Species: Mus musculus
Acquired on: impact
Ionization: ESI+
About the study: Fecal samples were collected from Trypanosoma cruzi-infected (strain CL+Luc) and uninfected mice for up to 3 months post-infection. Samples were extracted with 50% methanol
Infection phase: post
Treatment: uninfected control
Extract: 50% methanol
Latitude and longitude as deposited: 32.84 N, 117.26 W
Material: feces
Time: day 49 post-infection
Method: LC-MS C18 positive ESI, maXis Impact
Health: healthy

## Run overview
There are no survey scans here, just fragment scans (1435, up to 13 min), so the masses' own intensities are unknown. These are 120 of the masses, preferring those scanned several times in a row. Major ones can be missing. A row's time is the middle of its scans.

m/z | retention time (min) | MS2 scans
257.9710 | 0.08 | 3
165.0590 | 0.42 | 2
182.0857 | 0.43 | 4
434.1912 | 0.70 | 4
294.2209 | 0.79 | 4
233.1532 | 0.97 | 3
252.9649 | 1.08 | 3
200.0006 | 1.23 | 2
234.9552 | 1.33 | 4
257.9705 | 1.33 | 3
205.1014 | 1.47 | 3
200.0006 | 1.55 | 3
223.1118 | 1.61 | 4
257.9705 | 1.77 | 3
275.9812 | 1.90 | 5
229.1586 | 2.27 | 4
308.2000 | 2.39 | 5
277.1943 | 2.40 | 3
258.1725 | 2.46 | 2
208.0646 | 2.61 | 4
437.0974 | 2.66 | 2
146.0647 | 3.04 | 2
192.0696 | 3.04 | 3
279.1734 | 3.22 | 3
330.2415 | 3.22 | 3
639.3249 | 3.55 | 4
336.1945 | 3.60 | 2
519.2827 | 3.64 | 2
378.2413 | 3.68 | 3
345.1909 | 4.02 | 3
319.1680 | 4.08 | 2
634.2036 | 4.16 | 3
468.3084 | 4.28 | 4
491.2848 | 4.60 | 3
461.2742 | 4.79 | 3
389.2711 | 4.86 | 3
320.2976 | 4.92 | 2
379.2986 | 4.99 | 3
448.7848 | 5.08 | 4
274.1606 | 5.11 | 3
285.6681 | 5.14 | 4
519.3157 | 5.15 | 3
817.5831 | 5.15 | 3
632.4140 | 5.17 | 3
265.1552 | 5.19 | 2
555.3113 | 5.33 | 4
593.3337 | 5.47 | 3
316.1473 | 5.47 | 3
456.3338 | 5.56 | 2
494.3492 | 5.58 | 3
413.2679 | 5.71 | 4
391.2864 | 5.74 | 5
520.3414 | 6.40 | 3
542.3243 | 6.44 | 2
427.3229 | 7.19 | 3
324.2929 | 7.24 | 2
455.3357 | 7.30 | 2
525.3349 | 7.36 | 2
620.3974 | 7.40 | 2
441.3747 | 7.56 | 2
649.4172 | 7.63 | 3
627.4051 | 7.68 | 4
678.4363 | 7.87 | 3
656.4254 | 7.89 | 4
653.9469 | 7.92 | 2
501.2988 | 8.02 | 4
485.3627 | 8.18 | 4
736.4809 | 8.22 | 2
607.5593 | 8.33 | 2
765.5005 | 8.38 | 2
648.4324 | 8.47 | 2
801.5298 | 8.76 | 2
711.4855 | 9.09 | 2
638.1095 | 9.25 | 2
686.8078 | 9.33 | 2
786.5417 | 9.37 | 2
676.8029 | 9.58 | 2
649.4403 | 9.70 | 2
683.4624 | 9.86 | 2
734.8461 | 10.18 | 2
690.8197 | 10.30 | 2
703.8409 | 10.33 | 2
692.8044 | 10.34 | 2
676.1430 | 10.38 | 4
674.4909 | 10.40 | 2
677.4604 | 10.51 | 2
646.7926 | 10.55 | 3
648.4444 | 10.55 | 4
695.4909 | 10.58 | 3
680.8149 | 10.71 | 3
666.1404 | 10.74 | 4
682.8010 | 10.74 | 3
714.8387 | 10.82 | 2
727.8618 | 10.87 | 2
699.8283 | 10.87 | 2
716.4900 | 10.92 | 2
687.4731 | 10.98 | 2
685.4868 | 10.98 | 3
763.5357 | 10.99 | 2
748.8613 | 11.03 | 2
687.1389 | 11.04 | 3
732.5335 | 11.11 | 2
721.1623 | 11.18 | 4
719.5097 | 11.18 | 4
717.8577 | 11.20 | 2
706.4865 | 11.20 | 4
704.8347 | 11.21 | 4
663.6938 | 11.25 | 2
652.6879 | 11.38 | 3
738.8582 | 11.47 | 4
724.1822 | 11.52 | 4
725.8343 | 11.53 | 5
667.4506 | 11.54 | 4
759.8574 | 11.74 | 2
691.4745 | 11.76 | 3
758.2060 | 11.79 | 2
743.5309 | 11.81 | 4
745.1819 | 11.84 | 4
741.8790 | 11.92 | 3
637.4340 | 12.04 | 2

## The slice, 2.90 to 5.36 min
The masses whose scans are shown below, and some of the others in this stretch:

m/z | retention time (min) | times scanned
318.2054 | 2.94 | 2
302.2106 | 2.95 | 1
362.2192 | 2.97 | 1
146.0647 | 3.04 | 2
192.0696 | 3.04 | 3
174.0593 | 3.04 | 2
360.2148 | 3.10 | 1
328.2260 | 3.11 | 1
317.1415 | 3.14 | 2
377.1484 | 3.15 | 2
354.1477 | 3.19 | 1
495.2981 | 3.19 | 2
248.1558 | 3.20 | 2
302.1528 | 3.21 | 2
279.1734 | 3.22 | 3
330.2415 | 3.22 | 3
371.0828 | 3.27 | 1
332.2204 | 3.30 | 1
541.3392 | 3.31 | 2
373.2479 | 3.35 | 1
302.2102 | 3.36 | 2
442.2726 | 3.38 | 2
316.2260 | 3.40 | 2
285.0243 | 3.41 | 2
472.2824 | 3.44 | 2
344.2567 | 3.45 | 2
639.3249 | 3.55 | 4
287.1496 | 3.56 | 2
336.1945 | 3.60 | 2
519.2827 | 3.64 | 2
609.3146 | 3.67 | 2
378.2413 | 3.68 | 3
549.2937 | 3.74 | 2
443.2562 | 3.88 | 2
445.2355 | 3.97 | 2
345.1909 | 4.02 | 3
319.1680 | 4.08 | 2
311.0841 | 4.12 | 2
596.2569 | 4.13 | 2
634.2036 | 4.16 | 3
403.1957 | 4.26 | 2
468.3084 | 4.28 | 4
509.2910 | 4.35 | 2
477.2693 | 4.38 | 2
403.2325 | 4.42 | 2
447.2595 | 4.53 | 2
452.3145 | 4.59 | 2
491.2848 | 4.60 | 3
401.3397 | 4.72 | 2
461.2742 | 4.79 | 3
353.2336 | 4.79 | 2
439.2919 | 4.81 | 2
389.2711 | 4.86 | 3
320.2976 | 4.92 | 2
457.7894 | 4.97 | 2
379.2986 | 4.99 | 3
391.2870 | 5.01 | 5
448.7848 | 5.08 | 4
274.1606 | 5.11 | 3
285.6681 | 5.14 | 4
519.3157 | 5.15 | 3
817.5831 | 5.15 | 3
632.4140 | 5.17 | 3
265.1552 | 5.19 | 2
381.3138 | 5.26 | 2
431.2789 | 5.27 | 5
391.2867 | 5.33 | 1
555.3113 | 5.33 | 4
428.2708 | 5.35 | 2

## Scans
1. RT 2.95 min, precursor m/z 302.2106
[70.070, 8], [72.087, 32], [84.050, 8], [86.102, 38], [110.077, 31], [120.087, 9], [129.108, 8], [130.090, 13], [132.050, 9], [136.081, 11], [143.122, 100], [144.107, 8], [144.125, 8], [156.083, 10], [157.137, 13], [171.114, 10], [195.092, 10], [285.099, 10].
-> Tentative composition C14H28N3O4+. Some main peaks are unassigned, so the spectrum may be mixed.

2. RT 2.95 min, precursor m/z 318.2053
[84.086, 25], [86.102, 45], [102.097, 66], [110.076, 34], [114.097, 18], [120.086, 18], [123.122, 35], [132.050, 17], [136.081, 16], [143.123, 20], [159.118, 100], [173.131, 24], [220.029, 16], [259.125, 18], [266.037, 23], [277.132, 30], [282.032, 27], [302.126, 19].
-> Tentative composition C14H28N3O5+. This scan alone may not settle the call. Some main peaks are unassigned, so the spectrum may be mixed.

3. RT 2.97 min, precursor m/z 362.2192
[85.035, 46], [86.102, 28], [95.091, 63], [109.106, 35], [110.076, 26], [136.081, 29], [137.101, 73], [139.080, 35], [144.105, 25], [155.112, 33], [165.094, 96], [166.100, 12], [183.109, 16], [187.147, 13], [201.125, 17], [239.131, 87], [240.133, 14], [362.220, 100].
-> Tentative composition C17H32NO7+. Some main peaks are unassigned, so the spectrum may be mixed.

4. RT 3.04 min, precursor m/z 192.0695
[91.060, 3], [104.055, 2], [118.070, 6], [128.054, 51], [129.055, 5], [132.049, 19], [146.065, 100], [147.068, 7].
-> [M+H]+ of C7H13NO3S; best candidate, uncertain: N-acetyl-dl-methionine, CSCCC(NC(C)=O)C(=O)O.
Peak assignments: 118.070 C5H12NS+; 128.054 C6H10NS+; 132.049 C5H10NOS+; 146.065 C6H12NOS+
Ranked candidates for C7H13NO3S [M+H]+: N-acetyl-dl-methionine, CSCCC(NC(C)=O)C(=O)O: 0.52; CC(=O)CNC(CCS)C(=O)O: 0.05; something else: 0.43

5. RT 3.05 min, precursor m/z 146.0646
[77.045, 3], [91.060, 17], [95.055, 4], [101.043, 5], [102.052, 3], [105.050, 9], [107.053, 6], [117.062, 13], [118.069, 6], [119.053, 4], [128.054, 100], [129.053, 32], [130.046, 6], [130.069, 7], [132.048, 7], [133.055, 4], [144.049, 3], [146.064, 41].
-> Likely formula C6H11NOS ([M+H]+, ion C6H12NOS+). This scan alone may not settle the call.
Peak assignments: 101.043 C5H9S+; 107.053 C4H11OS+; 118.069 C5H12NS+; 119.053 C5H11OS+; 128.054 C6H10NS+; 132.048 C5H10NOS+; 146.064 precursor

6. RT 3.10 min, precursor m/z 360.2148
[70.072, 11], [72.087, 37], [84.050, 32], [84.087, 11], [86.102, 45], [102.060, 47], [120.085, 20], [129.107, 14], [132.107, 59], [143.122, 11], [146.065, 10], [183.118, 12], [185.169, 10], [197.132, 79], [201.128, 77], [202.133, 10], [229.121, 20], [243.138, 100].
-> Likely formula C16H29N3O6 ([M+H]+, ion C16H30N3O6+).

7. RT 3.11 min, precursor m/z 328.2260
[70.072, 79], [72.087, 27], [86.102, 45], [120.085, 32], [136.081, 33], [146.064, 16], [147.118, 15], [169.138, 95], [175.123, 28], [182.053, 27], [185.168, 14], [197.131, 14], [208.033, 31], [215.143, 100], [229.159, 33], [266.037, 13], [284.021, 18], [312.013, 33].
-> Tentative composition C16H30N3O4+. This scan alone may not settle the call. Some main peaks are unassigned, so the spectrum may be mixed.

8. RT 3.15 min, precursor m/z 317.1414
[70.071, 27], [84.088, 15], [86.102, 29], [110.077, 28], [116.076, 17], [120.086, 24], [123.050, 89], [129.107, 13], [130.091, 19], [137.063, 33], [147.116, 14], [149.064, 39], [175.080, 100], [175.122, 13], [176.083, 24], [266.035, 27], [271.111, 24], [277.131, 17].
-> The ion is C18H21O5+. This scan alone may not settle the call. Some main peaks are unassigned, so the spectrum may be mixed.

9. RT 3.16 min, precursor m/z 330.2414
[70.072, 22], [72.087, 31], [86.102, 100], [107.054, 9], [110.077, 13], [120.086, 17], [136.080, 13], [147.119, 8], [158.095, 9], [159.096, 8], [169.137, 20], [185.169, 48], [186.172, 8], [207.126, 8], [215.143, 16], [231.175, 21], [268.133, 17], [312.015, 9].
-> Tentative composition C16H32N3O4+. This scan alone may not settle the call. Some main peaks are unassigned, so the spectrum may be mixed.

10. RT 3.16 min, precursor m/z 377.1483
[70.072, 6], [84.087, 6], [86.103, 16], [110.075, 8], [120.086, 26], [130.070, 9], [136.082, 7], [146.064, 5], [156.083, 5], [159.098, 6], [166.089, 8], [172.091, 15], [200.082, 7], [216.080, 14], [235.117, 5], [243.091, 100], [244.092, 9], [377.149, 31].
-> Likely Riboflavin, Cc1cc2nc3c(=O)[nH]c(=O)nc-3n(CC(O)C(O)C(O)CO)c2cc1C (C17H20N4O6, [M+H]+). Likely class: Pteridines and derivatives.
Peak assignments: 156.083 C11H10N+; 200.082 C11H10N3O+
Ranked candidates for C17H20N4O6 [M+H]+: Riboflavin, Cc1cc2nc3c(=O)[nH]c(=O)nc-3n(CC(O)C(O)C(O)CO)c2cc1C: 0.84; something else: 0.16

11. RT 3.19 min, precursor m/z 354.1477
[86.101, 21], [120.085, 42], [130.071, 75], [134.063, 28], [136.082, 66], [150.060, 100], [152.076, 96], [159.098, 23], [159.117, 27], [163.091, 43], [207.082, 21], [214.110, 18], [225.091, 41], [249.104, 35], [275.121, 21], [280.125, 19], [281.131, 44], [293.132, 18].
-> Tentative composition C19H20N3O4+. Some main peaks are unassigned, so the spectrum may be mixed.

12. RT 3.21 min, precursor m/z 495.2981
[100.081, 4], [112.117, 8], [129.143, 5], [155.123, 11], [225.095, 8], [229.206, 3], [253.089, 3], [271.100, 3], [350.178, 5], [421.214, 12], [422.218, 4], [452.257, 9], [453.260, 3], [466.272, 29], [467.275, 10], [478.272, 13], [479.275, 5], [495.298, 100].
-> Likely formula C28H38N4O4 ([M+H]+, ion C28H39N4O4+). Likely class: Macrolactams.
Peak assignments: 350.178 C22H24NO3+; 421.214 C25H29N2O4+; 452.257 C26H34N3O4+; 466.272 C27H36N3O4+; 478.272 C28H36N3O4+; 495.298 precursor
Ranked candidates for C28H38N4O4 [M+H]+: O=C1CC2NCCCNCCCCN(CCCN1)C(=O)CCc1ccc(O)c(c1)Oc1ccc2cc1 (in silico): 0.17; something else: 0.83

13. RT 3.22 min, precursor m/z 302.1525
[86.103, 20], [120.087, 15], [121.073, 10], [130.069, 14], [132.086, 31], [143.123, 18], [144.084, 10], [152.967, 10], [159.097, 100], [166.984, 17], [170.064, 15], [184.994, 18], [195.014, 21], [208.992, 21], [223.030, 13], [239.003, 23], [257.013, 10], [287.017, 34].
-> Tentative composition C16H20N3O3+. This scan alone may not settle the call. Some main peaks are unassigned, so the spectrum may be mixed.

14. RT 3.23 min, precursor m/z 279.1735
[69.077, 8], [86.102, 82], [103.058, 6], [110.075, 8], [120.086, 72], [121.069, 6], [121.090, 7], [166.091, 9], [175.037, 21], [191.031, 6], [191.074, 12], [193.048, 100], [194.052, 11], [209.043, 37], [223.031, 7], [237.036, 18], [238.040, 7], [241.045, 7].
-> Tentative composition C15H23N2O3+. This scan alone may not settle the call. Some main peaks are unassigned, so the spectrum may be mixed.

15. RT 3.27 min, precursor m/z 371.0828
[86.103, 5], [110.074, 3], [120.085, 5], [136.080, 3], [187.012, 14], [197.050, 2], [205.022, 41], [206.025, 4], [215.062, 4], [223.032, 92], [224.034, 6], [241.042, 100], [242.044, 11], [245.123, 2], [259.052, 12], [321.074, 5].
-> Reads as metal adduct ion. This scan alone may not settle the call.

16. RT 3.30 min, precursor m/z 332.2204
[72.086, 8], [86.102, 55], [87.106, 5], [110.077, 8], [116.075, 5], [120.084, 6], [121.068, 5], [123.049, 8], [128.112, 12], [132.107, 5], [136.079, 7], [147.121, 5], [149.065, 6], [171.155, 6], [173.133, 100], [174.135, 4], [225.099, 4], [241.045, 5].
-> Tentative composition C15H30N3O5+.
Peak assignments: 173.133 C13H17+
Ranked candidates for C15H29N3O5 [M+H]+: Ser-Leu-Leu, CC(C)CC(NC(=O)C(CC(C)C)NC(=O)C(N)CO)C(=O)O: 0.15; Ser-Ile-Ile, CCC(C)C(NC(=O)C(NC(=O)C(N)CO)C(C)CC)C(=O)O: 0.04; Thr-Val-Leu, CC(C)CC(NC(=O)C(NC(=O)C(N)C(C)O)C(C)C)C(=O)O: 0.04; Ser-Ile-Leu, CCC(C)C(NC(=O)C(N)CO)C(=O)NC(CC(C)C)C(=O)O: 0.04; Ser-Leu-Ile, CCC(C)C(NC(=O)C(CC(C)C)NC(=O)C(N)CO)C(=O)O: 0.03; something else: 0.70

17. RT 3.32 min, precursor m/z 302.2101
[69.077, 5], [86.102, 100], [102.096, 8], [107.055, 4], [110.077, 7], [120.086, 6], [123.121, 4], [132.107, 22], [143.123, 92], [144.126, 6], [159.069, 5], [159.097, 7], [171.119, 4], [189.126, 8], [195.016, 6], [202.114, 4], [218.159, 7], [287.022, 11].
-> Tentative composition C14H28N3O4+. Some main peaks are unassigned, so the spectrum may be mixed.

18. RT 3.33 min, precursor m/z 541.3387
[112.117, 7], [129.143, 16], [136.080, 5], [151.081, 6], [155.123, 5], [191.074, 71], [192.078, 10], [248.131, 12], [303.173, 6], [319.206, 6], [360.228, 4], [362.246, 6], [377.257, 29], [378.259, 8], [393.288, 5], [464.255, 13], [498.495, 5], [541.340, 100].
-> Likely formula C30H44N4O5 ([M+H]+, ion C30H45N4O5+).
Peak assignments: 248.131 C14H18NO3+; 303.173 C17H23N2O3+; 360.228 C20H30N3O3+; 362.246 C20H32N3O3+; 377.257 C20H33N4O3+; 393.288 C21H37N4O3+; 464.255 C27H34N3O4+; 541.340 precursor

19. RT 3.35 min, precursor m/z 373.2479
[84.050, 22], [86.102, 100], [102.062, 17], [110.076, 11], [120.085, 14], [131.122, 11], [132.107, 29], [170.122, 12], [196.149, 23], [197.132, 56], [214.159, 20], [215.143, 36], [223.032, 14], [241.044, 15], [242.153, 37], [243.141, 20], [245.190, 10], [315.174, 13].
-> Likely formula C17H32N4O5 ([M+H]+, ion C17H33N4O5+). Some main peaks are unassigned, so the spectrum may be mixed.

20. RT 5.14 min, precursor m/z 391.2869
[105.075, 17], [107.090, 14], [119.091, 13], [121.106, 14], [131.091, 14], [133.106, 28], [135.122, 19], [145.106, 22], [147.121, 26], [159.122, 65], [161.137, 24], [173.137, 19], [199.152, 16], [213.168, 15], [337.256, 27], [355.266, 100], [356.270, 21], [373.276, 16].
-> The ion is C24H39O4+. This scan alone may not settle the call. Some main peaks are unassigned, so the spectrum may be mixed.

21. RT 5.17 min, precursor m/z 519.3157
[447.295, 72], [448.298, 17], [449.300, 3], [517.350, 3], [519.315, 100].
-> Likely formula C24H48O10 ([M+Na]+, ion C24H48NaO10+). Likely class: Carboxylic acids and derivatives.
Ranked candidates for C24H48O10 [M+Na]+: CC(O)COC(C)COC(C)COC(C)COC(C)COC(C)COC(C)COCCC(=O)O: 0.22; CC(O)COC(C)COC(C)COC(C)COC(C)COC(C)COC(C)COC(C)C(=O)O (in silico): 0.04; CCCCCCCOCCOCCOCCOCCOCCOCCOCCOCCC(=O)O: 0.03; CC(CO)OCC(C)OCC(C)OCC(C)OCC(C)OCC(C)OCC(C)OCCC(=O)O (in silico): 0.03; something else: 0.68

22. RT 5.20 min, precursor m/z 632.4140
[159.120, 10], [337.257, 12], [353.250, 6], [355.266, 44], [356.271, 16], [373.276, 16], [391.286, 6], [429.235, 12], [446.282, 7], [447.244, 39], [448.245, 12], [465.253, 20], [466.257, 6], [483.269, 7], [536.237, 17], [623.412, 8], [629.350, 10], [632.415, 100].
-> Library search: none. Formula: undetermined.

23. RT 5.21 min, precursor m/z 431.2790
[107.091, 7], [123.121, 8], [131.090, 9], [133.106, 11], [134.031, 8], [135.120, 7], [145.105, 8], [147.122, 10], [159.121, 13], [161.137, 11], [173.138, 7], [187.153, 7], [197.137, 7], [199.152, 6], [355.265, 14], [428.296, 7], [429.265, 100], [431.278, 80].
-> The ion is C24H40NaO5+.

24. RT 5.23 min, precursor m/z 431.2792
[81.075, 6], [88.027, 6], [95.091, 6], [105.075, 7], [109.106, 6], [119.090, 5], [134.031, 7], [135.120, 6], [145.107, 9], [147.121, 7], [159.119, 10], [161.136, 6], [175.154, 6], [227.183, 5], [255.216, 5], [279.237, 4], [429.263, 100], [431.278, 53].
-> The ion is C24H40NaO5+.

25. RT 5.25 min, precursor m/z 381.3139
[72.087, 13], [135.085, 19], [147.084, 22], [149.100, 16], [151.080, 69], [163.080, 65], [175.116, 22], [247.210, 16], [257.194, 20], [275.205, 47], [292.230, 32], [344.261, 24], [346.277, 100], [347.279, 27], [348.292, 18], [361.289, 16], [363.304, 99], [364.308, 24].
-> Tentative composition C22H41N2O3+. This scan alone may not settle the call. Some main peaks are unassigned, so the spectrum may be mixed.

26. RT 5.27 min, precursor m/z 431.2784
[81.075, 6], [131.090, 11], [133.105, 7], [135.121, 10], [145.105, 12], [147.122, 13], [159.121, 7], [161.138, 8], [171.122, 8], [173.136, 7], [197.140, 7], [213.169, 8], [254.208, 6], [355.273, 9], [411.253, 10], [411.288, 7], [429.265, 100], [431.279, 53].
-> Tentative composition C24H40NaO5+.

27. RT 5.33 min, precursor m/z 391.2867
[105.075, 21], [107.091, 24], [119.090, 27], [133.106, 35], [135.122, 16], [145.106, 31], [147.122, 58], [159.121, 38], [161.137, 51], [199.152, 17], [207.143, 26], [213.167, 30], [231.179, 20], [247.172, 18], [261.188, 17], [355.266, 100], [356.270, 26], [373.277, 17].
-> The ion is C24H39O4+. This scan alone may not settle the call. Some main peaks are unassigned, so the spectrum may be mixed.

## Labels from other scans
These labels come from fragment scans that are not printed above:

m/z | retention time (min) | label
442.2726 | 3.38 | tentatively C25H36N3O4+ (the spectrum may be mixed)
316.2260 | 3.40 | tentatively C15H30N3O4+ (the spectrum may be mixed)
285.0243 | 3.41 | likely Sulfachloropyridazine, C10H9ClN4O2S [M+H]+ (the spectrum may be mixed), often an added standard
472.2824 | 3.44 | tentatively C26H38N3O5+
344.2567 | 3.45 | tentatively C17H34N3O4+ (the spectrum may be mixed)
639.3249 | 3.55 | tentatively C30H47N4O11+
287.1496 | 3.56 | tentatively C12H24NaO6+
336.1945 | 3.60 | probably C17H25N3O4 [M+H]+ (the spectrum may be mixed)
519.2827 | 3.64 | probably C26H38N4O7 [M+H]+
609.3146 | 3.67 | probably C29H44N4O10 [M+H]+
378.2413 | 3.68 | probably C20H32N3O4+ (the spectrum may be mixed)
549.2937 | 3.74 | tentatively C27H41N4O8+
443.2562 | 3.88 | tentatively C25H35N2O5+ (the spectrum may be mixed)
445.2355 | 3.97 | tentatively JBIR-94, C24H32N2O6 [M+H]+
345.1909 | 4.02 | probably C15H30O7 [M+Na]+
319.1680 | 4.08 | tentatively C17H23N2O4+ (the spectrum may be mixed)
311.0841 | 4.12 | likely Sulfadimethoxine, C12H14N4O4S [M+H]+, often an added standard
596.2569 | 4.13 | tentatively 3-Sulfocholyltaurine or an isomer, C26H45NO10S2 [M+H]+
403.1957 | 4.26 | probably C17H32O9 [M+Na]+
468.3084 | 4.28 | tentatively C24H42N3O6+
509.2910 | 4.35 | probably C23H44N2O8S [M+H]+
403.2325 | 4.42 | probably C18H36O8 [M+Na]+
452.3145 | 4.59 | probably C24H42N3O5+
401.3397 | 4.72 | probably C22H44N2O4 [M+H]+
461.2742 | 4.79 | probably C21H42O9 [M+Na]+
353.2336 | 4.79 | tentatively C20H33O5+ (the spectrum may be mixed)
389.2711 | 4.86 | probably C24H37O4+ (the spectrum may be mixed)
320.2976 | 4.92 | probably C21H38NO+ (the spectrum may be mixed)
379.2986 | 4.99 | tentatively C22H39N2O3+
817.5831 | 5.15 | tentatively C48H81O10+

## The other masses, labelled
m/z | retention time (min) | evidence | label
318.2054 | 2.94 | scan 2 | tentatively C14H28N3O5+ (the spectrum may be mixed)
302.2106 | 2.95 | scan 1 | tentatively C14H28N3O4+ (the spectrum may be mixed)
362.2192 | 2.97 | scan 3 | tentatively C17H32NO7+ (the spectrum may be mixed)
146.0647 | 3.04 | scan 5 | probably C6H11NOS [M+H]+
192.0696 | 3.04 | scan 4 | tentatively N-acetyl-dl-methionine, C7H13NO3S [M+H]+
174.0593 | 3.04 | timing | probably [M+H-H2O]+ of the molecule that gives 192.0696 (tentatively N-acetyl-dl-methionine)
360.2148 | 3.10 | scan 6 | probably C16H29N3O6 [M+H]+
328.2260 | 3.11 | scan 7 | tentatively C16H30N3O4+ (the spectrum may be mixed)
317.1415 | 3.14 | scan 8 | probably C18H21O5+ (the spectrum may be mixed)
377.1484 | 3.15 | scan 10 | likely Riboflavin, C17H20N4O6 [M+H]+
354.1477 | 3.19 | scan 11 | tentatively C19H20N3O4+ (the spectrum may be mixed)
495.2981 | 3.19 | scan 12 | probably C28H38N4O4 [M+H]+
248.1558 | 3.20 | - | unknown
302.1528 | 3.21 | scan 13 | tentatively C16H20N3O3+ (the spectrum may be mixed)
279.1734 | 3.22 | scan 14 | tentatively C15H23N2O3+ (the spectrum may be mixed)
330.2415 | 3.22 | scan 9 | tentatively C16H32N3O4+ (the spectrum may be mixed)
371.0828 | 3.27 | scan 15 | probably a metal adduct ion
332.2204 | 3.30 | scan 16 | tentatively C15H30N3O5+
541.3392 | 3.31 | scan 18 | probably C30H44N4O5 [M+H]+
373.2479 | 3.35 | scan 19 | probably C17H32N4O5 [M+H]+ (the spectrum may be mixed)
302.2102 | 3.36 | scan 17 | tentatively C14H28N3O4+ (the spectrum may be mixed)
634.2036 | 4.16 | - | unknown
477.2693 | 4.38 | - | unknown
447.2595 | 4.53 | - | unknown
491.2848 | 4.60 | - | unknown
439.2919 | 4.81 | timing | probably [M+H]+ of the molecule that gives 461.2742 (C21H42O9)
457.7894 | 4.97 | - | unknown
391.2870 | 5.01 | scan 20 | probably C24H39O4+ (the spectrum may be mixed)
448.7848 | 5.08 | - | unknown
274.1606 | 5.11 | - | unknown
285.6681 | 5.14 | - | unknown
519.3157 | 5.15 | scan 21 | probably C24H48O10 [M+Na]+
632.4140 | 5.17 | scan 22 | unknown
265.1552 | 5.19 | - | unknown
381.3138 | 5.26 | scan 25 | tentatively C22H41N2O3+ (the spectrum may be mixed)
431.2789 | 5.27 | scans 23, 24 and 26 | probably C24H40NaO5+
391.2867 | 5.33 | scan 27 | probably C24H39O4+ (the spectrum may be mixed)
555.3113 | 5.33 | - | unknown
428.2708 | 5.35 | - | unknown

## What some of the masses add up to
- At 3.04 min, 2 masses probably come from one molecule, tentatively N-acetyl-dl-methionine (C7H13NO3S): 192.0696 [M+H]+ and 174.0593 [M+H-H2O]+.
- At 4.79 min, 2 masses probably come from one molecule, C21H42O9: 461.2742 [M+Na]+ and 439.2919 [M+H]+.